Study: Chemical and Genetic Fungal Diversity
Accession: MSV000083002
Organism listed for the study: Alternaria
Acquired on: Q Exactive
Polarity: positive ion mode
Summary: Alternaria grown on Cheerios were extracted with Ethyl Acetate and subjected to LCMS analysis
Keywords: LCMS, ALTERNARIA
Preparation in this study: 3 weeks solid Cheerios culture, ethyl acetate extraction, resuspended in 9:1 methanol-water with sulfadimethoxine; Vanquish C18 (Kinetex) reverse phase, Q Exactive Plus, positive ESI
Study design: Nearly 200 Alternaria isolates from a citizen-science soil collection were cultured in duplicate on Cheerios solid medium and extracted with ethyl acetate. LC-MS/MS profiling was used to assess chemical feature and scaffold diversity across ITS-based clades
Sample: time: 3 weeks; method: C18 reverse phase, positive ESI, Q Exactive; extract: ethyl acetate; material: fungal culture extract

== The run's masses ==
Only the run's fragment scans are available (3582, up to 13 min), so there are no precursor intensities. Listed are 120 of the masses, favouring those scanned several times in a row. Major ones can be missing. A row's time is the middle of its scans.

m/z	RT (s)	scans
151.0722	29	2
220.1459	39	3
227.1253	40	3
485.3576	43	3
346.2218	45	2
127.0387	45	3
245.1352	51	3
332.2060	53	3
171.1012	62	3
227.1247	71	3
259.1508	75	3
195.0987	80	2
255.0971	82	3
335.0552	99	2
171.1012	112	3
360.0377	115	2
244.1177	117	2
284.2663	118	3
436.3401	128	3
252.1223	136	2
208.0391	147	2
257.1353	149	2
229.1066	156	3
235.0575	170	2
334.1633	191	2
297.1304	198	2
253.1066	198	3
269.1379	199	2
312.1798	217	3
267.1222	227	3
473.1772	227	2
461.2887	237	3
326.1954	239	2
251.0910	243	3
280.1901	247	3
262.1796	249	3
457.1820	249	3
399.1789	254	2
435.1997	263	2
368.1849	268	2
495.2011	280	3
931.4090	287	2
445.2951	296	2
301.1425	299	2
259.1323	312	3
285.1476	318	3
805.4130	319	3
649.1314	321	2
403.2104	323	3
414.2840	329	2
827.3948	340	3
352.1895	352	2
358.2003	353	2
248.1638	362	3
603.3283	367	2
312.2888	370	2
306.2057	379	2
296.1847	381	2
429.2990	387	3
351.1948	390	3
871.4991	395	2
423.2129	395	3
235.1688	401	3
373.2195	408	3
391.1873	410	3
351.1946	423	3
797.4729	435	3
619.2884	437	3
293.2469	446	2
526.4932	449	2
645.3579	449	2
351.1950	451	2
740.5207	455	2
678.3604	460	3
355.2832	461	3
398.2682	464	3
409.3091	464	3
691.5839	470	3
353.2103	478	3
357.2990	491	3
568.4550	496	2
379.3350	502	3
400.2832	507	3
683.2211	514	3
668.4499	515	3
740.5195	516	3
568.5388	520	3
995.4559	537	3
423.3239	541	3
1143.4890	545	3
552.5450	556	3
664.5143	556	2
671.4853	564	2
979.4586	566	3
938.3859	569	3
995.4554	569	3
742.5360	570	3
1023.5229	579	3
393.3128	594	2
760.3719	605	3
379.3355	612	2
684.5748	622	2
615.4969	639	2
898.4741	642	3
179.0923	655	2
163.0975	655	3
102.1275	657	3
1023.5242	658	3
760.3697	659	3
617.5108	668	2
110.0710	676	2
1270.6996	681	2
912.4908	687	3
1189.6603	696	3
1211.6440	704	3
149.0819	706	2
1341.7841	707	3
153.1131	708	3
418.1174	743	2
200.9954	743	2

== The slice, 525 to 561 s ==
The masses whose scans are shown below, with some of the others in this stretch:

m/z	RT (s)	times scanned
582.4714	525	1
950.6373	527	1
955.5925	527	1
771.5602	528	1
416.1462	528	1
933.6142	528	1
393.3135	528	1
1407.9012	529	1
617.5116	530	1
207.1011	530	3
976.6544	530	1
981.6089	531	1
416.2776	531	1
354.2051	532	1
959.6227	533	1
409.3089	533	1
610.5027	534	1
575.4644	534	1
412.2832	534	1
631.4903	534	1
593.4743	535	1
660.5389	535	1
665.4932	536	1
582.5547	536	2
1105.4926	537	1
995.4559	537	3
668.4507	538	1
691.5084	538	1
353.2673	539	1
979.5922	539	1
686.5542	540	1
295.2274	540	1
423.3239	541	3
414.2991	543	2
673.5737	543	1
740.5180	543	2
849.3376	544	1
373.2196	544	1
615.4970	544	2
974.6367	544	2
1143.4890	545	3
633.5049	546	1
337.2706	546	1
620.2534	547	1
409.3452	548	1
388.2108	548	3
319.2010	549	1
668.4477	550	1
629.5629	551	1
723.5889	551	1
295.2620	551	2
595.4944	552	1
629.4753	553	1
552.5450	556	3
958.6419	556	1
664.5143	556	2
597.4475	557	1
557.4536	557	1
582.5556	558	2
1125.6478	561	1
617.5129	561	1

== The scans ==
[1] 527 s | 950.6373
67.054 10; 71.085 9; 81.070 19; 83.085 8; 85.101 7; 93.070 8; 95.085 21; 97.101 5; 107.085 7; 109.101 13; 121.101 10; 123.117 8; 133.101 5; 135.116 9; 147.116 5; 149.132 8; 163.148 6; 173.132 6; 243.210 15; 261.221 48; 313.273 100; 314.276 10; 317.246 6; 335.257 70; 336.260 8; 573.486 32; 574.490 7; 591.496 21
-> By mass alone: 173.132 C13H17+, 163.148 C12H19+, 149.132 C11H17+, 135.116 C10H15+, 133.101 C10H13+, 123.117 C9H15+, 121.101 C9H13+, 109.101 C8H13+, 107.085 C8H11+, 95.085 C7H11+, 93.070 C7H9+, 85.101 C6H13+, 83.085 C6H11+, 81.070 C6H9+, 71.085 C5H11+, 67.054 C5H7+.

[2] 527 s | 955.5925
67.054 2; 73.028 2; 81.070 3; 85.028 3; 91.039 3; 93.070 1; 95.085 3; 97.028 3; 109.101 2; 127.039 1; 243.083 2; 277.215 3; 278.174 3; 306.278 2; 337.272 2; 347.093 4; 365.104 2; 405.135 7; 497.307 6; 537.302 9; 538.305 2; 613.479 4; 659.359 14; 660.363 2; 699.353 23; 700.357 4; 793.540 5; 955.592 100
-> Precursor loses C6H10O5 to 793.540. By mass alone: 127.039 C6H7O3+, 109.101 C8H13+, 97.028 C5H5O2+, 95.085 C7H11+, 93.070 C7H9+, 91.039 C3H7O3+, 85.028 C4H5O2+, 81.070 C6H9+, 73.028 C3H5O2+, 67.054 C5H7+.

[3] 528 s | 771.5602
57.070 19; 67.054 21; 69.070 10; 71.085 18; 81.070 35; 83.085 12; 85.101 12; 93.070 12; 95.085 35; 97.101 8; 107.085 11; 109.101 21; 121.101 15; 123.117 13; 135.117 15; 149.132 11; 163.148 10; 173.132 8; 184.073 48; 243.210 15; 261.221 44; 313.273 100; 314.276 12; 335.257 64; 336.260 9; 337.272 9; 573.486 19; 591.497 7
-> By mass alone: 173.132 C13H17+, 163.148 C12H19+, 149.132 C11H17+, 135.117 C10H15+, 123.117 C9H15+, 121.101 C9H13+, 109.101 C8H13+, 107.085 C8H11+, 97.101 C7H13+, 95.085 C7H11+, 93.070 C7H9+, 85.101 C6H13+, 83.085 C6H11+, 81.070 C6H9+, 71.085 C5H11+, 69.070 C5H9+, 67.054 C5H7+, 57.070 C4H9+.

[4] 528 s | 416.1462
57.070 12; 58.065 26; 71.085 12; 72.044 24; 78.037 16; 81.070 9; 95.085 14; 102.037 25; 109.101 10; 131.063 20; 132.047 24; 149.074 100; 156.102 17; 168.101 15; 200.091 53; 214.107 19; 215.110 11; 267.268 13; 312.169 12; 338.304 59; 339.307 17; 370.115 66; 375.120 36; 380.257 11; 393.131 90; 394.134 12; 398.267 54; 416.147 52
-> By mass alone: 156.102 C8H14NO2+, 109.101 C8H13+, 95.085 C7H11+, 81.070 C6H9+, 72.044 C3H6NO+, 71.085 C5H11+, 58.065 C3H8N+, 57.070 C4H9+.

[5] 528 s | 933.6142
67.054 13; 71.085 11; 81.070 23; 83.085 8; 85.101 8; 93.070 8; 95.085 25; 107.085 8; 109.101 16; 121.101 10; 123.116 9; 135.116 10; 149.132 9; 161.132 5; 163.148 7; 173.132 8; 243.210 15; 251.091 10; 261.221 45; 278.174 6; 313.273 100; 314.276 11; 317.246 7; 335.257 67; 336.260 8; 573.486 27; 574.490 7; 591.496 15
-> By mass alone: 173.132 C13H17+, 163.148 C12H19+, 161.132 C12H17+, 149.132 C11H17+, 135.116 C10H15+, 123.116 C9H15+, 121.101 C9H13+, 109.101 C8H13+, 107.085 C8H11+, 95.085 C7H11+, 93.070 C7H9+, 85.101 C6H13+, 83.085 C6H11+, 81.070 C6H9+, 71.085 C5H11+, 67.054 C5H7+.

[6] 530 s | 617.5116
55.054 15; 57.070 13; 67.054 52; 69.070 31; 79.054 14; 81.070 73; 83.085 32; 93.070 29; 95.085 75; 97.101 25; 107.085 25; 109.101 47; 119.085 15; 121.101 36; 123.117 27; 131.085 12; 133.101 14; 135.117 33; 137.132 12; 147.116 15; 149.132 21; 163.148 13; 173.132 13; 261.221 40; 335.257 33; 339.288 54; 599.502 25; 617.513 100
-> Tentative composition C39H69O5+. (p = 0.70).
Peak formulas, by exact mass: 55.054 C4H7+; 57.070 C4H9+; 67.054 C5H7+; 69.070 C5H9+; 79.054 C6H7+; 81.070 C6H9+; 83.085 C6H11+; 93.070 C7H9+; 95.085 C7H11+; 97.101 C7H13+; 107.085 C8H11+; 109.101 C8H13+; 119.085 C9H11+; 121.101 C9H13+; 123.117 C9H15+; 131.085 C10H11+; 133.101 C10H13+; 135.117 C10H15+; 137.132 C10H17+; 147.116 C11H15+; 149.132 C11H17+; 163.148 C12H19+; 173.132 C13H17+; 261.221 C18H29O+; 335.257 C21H35O3+; 339.288 C21H39O3+; 599.502 C39H67O4+ (H2O lost); 617.513 C39H69O5+ precursor

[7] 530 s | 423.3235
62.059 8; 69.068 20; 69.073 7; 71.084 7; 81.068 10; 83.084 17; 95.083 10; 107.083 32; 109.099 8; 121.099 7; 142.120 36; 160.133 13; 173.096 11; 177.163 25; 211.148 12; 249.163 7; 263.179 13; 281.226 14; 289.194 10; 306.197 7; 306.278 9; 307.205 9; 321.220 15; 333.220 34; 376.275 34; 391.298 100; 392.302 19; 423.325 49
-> Tentative composition C29H43O2+. A better scan would help confirm this. (p = 0.73).
Peak formulas, by exact mass: 173.096 C12H13O+; 177.163 C13H21+; 211.148 C16H19+; 249.163 C19H21+; 263.179 C20H23+; 281.226 C21H29+; 307.205 C22H27O+; 321.220 C23H29O+; 376.275 C27H36O+•; 391.298 C28H39O+ (CH4O lost); 423.325 C29H43O2+ precursor
Ranked candidates: Vatiquinone, CC(C)=CCCC(C)=CCCC(C)=CCCC(C)(O)CCC1=C(C)C(=O)C(C)=C(C)C1=O as [M+H-H2O]+ 0.29; CC(C)=CCCC(C)=CC=CC(C)=CCCC1(C)CCc2c(C)c(O)c(C)c(C)c2O1 as [M+H]+ 0.08; not listed 0.63

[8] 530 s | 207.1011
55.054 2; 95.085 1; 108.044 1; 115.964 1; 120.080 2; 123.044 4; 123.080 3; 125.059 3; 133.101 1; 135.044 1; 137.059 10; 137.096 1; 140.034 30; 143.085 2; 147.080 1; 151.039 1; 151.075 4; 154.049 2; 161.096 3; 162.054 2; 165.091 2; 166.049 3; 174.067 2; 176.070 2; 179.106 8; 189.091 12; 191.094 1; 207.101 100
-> The ion is C12H15O3+. (p = 0.99).
Peak formulas, by exact mass: 55.054 C4H7+; 123.044 C7H7O2+ (C5H8O lost); 123.080 C8H11O+ (C4H4O2 lost); 125.059 C7H9O2+ (C5H6O lost); 137.059 C8H9O2+ (C4H6O lost); 137.096 C9H13O+ (C3H2O2 lost); 143.085 C11H11+ (CH2O2 + H2O lost); 151.075 C9H11O2+ (C3H4O lost); 161.096 C11H13O+ (CH2O2 lost); 165.091 C10H13O2+ (C2H2O lost); 179.106 C11H15O2+ (CO lost); 189.091 C12H13O2+ (H2O lost); 207.101 C12H15O3+ precursor

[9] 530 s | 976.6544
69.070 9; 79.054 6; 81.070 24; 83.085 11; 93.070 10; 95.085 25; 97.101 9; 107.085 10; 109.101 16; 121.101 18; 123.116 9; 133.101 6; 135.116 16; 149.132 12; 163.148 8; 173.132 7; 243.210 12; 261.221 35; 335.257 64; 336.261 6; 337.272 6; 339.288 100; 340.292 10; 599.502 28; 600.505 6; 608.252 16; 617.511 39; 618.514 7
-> By mass alone: 173.132 C13H17+, 163.148 C12H19+, 149.132 C11H17+, 135.116 C10H15+, 133.101 C10H13+, 123.116 C9H15+, 121.101 C9H13+, 109.101 C8H13+, 107.085 C8H11+, 97.101 C7H13+, 95.085 C7H11+, 93.070 C7H9+, 83.085 C6H11+, 81.070 C6H9+, 79.054 C6H7+, 69.070 C5H9+.

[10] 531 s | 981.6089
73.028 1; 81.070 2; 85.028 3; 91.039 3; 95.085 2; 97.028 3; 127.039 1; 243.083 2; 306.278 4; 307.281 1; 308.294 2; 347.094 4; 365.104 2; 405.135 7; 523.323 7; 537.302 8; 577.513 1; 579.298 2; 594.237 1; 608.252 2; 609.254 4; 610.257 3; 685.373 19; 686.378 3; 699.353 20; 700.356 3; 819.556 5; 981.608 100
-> Precursor loses C6H10O5 to 819.556. By mass alone: 127.039 C6H7O3+, 97.028 C5H5O2+, 95.085 C7H11+, 91.039 C3H7O3+, 85.028 C4H5O2+, 81.070 C6H9+, 73.028 C3H5O2+.

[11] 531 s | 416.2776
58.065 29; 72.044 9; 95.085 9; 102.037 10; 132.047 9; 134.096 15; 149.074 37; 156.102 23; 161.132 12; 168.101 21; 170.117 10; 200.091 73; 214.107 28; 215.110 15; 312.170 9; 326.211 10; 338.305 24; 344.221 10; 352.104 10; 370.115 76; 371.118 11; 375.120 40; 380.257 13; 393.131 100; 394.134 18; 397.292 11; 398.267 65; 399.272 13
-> Tentative composition C25H38NO4+.

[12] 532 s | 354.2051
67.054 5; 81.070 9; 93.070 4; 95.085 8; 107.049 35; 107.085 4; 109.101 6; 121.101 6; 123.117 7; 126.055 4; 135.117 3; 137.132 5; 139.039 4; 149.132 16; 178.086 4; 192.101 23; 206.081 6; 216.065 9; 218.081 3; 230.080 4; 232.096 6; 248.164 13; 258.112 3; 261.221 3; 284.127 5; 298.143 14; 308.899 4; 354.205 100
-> Precursor loses C4H8 to 298.143. Formula candidates: C22H28NO3+, score 0.85. The first would be C22H27NO3 as [M+H]+. Assuming C22H28NO3+: assigned ions: 298.143 C18H20NO3+, 284.127 C17H18NO3+, 258.112 C15H16NO3+, 248.164 C15H22NO2+, 232.096 C13H14NO3+, 230.080 C13H12NO3+, 218.081 C12H12NO3+, 216.065 C12H10NO3+, 206.081 C11H12NO3+, 192.101 C11H14NO2+, 178.086 C10H12NO2+, 149.132 C11H17+, 139.039 C7H7O3+, 137.132 C10H17+, 135.117 C10H15+, 126.055 C6H8NO2+, 123.117 C9H15+, 121.101 C9H13+, 109.101 C8H13+, 107.085 C8H11+, 107.049 C7H7O+, 95.085 C7H11+, 93.070 C7H9+, 81.070 C6H9+, 67.054 C5H7+.

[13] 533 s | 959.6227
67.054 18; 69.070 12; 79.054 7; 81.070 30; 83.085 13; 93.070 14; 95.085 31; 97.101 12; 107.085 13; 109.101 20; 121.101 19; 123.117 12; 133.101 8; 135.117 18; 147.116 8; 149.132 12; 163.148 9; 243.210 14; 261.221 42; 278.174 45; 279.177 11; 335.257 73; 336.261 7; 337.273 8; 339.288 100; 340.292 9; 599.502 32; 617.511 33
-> By mass alone: 163.148 C12H19+, 149.132 C11H17+, 147.116 C11H15+, 135.117 C10H15+, 133.101 C10H13+, 123.117 C9H15+, 121.101 C9H13+, 109.101 C8H13+, 107.085 C8H11+, 97.101 C7H13+, 95.085 C7H11+, 93.070 C7H9+, 83.085 C6H11+, 81.070 C6H9+, 79.054 C6H7+, 69.070 C5H9+, 67.054 C5H7+.

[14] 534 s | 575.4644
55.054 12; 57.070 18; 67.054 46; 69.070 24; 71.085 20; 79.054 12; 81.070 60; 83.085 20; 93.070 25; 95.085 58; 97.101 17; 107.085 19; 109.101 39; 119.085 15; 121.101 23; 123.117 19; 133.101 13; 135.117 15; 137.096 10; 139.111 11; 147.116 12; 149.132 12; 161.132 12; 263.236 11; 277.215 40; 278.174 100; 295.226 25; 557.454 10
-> Tentative composition C36H63O5+. (p = 0.86).
Peak formulas, by exact mass: 55.054 C4H7+; 57.070 C4H9+; 67.054 C5H7+; 69.070 C5H9+; 71.085 C5H11+; 79.054 C6H7+; 81.070 C6H9+; 83.085 C6H11+; 93.070 C7H9+; 95.085 C7H11+; 97.101 C7H13+; 107.085 C8H11+; 109.101 C8H13+; 119.085 C9H11+; 121.101 C9H13+; 123.117 C9H15+; 133.101 C10H13+; 135.117 C10H15+; 137.096 C9H13O+; 139.111 C9H15O+; 147.116 C11H15+; 149.132 C11H17+; 161.132 C12H17+; 263.236 C18H31O+; 277.215 C18H29O2+; 295.226 C18H31O3+; 557.454 C36H61O4+ (H2O lost)

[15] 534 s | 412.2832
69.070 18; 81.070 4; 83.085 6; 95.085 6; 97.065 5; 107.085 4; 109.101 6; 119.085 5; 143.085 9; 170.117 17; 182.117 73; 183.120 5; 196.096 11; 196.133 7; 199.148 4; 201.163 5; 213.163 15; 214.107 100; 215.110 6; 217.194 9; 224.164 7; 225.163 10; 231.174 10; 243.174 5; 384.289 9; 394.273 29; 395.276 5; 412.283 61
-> The ion is C26H38NO3+. (p = 0.99). Likely class: Prenol lipids.
Peak formulas, by exact mass: 69.070 C5H9+; 81.070 C6H9+; 83.085 C6H11+; 95.085 C7H11+; 97.065 C6H9O+; 107.085 C8H11+; 109.101 C8H13+; 119.085 C9H11+; 143.085 C11H11+; 170.117 C9H16NO2+; 182.117 C10H16NO2+; 196.096 C10H14NO3+; 196.133 C11H18NO2+; 199.148 C15H19+; 201.163 C15H21+; 213.163 C16H21+; 217.194 C16H25+; 224.164 C13H22NO2+; 225.163 C17H21+; 231.174 C16H23O+; 243.174 C17H23O+; 384.289 C25H38NO2+ (CO lost); 394.273 C26H36NO2+ (H2O lost); 412.283 C26H38NO3+ precursor

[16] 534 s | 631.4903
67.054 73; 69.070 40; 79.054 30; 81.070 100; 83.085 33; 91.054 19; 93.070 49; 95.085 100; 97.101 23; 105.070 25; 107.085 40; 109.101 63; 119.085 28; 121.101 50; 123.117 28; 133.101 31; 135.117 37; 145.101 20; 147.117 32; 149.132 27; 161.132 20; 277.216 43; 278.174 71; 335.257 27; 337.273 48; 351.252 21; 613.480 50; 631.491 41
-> C39H67O6+; most likely C39H66O6 as [M+H]+. No structure assigned. (p = 0.93). Likely class: Glycerolipids.
Peak formulas, by exact mass: 67.054 C5H7+; 69.070 C5H9+; 79.054 C6H7+; 81.070 C6H9+; 83.085 C6H11+; 91.054 C7H7+; 93.070 C7H9+; 95.085 C7H11+; 97.101 C7H13+; 105.070 C8H9+; 107.085 C8H11+; 109.101 C8H13+; 119.085 C9H11+; 121.101 C9H13+; 123.117 C9H15+; 133.101 C10H13+; 135.117 C10H15+; 145.101 C11H13+; 147.117 C11H15+; 149.132 C11H17+; 161.132 C12H17+; 277.216 C18H29O2+; 335.257 C21H35O3+; 337.273 C21H37O3+; 351.252 C21H35O4+; 613.480 C39H65O5+ (H2O lost); 631.491 C39H67O6+ precursor

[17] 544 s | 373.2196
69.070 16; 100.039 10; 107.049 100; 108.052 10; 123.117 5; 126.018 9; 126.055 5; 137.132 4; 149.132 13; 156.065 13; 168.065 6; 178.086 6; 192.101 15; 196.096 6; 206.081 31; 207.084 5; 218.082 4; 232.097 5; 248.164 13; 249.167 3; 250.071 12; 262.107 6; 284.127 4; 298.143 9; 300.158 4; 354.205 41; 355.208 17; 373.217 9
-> By mass alone: 168.065 C8H10NO3+, 156.065 C7H10NO3+, 149.132 C11H17+, 126.018 C5H4NO3+, 123.117 C9H15+, 107.049 C7H7O+, 100.039 C4H6NO2+, 69.070 C5H9+.

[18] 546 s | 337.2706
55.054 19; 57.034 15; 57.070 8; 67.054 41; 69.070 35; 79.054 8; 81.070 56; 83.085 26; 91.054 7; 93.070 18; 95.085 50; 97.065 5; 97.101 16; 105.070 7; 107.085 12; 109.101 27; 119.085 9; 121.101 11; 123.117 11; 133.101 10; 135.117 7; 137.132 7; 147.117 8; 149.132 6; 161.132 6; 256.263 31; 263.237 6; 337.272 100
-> By mass alone: 137.132 C10H17+, 135.117 C10H15+, 133.101 C10H13+, 123.117 C9H15+, 121.101 C9H13+, 119.085 C9H11+, 109.101 C8H13+, 107.085 C8H11+, 105.070 C8H9+, 97.101 C7H13+, 97.065 C6H9O+, 95.085 C7H11+, 93.070 C7H9+, 91.054 C7H7+, 83.085 C6H11+, 81.070 C6H9+, 79.054 C6H7+, 69.070 C5H9+, 67.054 C5H7+, 57.070 C4H9+, 57.034 C3H5O+, 55.054 C4H7+. Formula candidates: C19H38NaO3+, score 0.11.

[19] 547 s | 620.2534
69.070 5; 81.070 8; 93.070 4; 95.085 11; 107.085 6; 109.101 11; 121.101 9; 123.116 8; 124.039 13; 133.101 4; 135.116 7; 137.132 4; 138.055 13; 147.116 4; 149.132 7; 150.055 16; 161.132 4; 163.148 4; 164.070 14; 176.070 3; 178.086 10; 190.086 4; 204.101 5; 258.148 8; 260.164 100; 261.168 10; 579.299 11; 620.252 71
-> Formula candidates: C27H42NO15+, score 0.79. Assuming C27H42NO15+: assigned ions: 260.164 C16H22NO2+, 258.148 C16H20NO2+, 204.101 C12H14NO2+, 178.086 C10H12NO2+, 164.070 C9H10NO2+, 161.132 C12H17+, 150.055 C8H8NO2+, 149.132 C11H17+, 147.116 C11H15+, 137.132 C10H17+, 135.116 C10H15+, 123.116 C9H15+, 121.101 C9H13+, 109.101 C8H13+, 107.085 C8H11+, 95.085 C7H11+, 93.070 C7H9+, 81.070 C6H9+, 69.070 C5H9+.

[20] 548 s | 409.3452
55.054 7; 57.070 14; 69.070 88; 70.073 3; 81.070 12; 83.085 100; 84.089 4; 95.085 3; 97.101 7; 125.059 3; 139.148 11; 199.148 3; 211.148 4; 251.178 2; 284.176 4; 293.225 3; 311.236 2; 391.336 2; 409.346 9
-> The ion is C29H45O+. (p = 0.92).
Peak formulas, by exact mass: 55.054 C4H7+; 57.070 C4H9+; 69.070 C5H9+; 81.070 C6H9+; 83.085 C6H11+; 97.101 C7H13+; 139.148 C10H19+; 211.148 C16H19+; 409.346 C29H45O+ precursor

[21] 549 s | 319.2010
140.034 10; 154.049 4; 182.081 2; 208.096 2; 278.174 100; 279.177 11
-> Tentative composition C18H27N2O3+. Another ion of the same compound would help confirm this. (p = 0.83).
Peak formulas, by exact mass: 140.034 C6H6NO3+; 278.174 C16H24NO3+ (C2H3N lost)

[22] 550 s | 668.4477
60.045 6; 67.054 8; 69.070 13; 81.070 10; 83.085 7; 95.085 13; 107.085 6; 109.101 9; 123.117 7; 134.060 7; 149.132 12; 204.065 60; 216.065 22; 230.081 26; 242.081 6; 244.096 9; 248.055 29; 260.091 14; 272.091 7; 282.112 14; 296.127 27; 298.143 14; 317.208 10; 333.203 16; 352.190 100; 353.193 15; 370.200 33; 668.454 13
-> Tentative composition C40H62NO7+. (p = 0.63).
Peak formulas, by exact mass: 60.045 C2H6NO+; 67.054 C5H7+; 69.070 C5H9+; 81.070 C6H9+; 83.085 C6H11+; 95.085 C7H11+; 107.085 C8H11+; 109.101 C8H13+; 123.117 C9H15+; 134.060 C8H8NO+; 149.132 C11H17+; 204.065 C11H10NO3+; 216.065 C12H10NO3+; 230.081 C13H12NO3+; 242.081 C14H12NO3+; 244.096 C14H14NO3+; 248.055 C12H10NO5+; 260.091 C14H14NO4+; 272.091 C15H14NO4+; 282.112 C17H16NO3+; 296.127 C18H18NO3+; 298.143 C18H20NO3+; 352.190 C22H26NO3+; 370.200 C22H28NO4+; 668.454 C40H62NO7+ precursor

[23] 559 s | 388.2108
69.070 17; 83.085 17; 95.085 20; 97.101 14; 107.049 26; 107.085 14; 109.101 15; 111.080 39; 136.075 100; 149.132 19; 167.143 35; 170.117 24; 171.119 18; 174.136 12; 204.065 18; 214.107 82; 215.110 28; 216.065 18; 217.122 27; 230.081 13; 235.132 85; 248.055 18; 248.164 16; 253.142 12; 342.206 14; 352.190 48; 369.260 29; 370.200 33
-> The ion is C22H30NO5+. (p = 1.00).
Peak formulas, by exact mass: 69.070 C5H9+; 83.085 C6H11+; 95.085 C7H11+; 97.101 C7H13+; 107.049 C7H7O+; 107.085 C8H11+; 109.101 C8H13+; 111.080 C7H11O+; 136.075 C8H10NO+; 149.132 C11H17+; 167.143 C11H19O+; 170.117 C9H16NO2+; 204.065 C11H10NO3+; 214.107 C10H16NO4+; 216.065 C12H10NO3+; 217.122 C14H17O2+; 230.081 C13H12NO3+; 235.132 C14H19O3+; 248.055 C12H10NO5+; 248.164 C15H22NO2+; 253.142 C14H21O4+; 342.206 C21H28NO3+ (CH2O2 lost); 352.190 C22H26NO3+ (2 H2O lost); 370.200 C22H28NO4+ (H2O lost)

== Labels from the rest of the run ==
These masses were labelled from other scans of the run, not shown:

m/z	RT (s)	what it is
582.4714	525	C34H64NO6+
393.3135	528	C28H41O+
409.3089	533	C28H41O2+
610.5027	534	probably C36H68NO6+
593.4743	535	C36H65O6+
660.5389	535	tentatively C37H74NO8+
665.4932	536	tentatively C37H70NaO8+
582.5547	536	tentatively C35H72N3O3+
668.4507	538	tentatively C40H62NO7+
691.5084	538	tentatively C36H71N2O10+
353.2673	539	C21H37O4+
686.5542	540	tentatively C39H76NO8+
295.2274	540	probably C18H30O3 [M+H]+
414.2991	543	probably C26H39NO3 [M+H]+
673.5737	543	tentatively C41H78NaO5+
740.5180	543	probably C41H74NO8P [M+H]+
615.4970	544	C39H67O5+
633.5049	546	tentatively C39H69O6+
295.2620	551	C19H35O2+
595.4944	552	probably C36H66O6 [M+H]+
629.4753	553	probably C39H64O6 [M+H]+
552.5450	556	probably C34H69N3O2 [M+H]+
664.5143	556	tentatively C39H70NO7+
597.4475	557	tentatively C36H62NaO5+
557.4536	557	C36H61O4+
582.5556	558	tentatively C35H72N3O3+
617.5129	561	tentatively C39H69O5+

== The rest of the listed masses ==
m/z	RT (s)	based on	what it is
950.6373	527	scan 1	unknown
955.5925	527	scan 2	unknown
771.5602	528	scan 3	unknown
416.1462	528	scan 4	unknown
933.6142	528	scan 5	unknown
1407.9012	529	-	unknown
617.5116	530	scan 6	tentatively C39H69O5+
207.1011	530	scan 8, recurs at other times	C12H15O3+ (perhaps background, or a peak's tail)
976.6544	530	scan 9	unknown
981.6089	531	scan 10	unknown
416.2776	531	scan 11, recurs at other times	tentatively C25H38NO4+ (perhaps background, or a peak's tail)
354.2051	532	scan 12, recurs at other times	unknown (perhaps background, or a peak's tail)
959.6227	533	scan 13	unknown
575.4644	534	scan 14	tentatively C36H63O5+
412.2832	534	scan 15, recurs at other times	C26H38NO3+ (perhaps background, or a peak's tail)
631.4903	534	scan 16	probably C39H66O6 [M+H]+
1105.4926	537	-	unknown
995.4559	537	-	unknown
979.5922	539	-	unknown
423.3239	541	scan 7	tentatively C29H43O2+
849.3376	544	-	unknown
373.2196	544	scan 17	unknown
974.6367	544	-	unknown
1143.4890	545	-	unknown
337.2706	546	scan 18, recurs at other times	unknown (perhaps background, or a peak's tail)
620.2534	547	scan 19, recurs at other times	unknown (perhaps background, or a peak's tail)
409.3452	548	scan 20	C29H45O+
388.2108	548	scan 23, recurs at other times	C22H30NO5+ (perhaps background, or a peak's tail)
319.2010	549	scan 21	tentatively C18H27N2O3+
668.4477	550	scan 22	tentatively C40H62NO7+
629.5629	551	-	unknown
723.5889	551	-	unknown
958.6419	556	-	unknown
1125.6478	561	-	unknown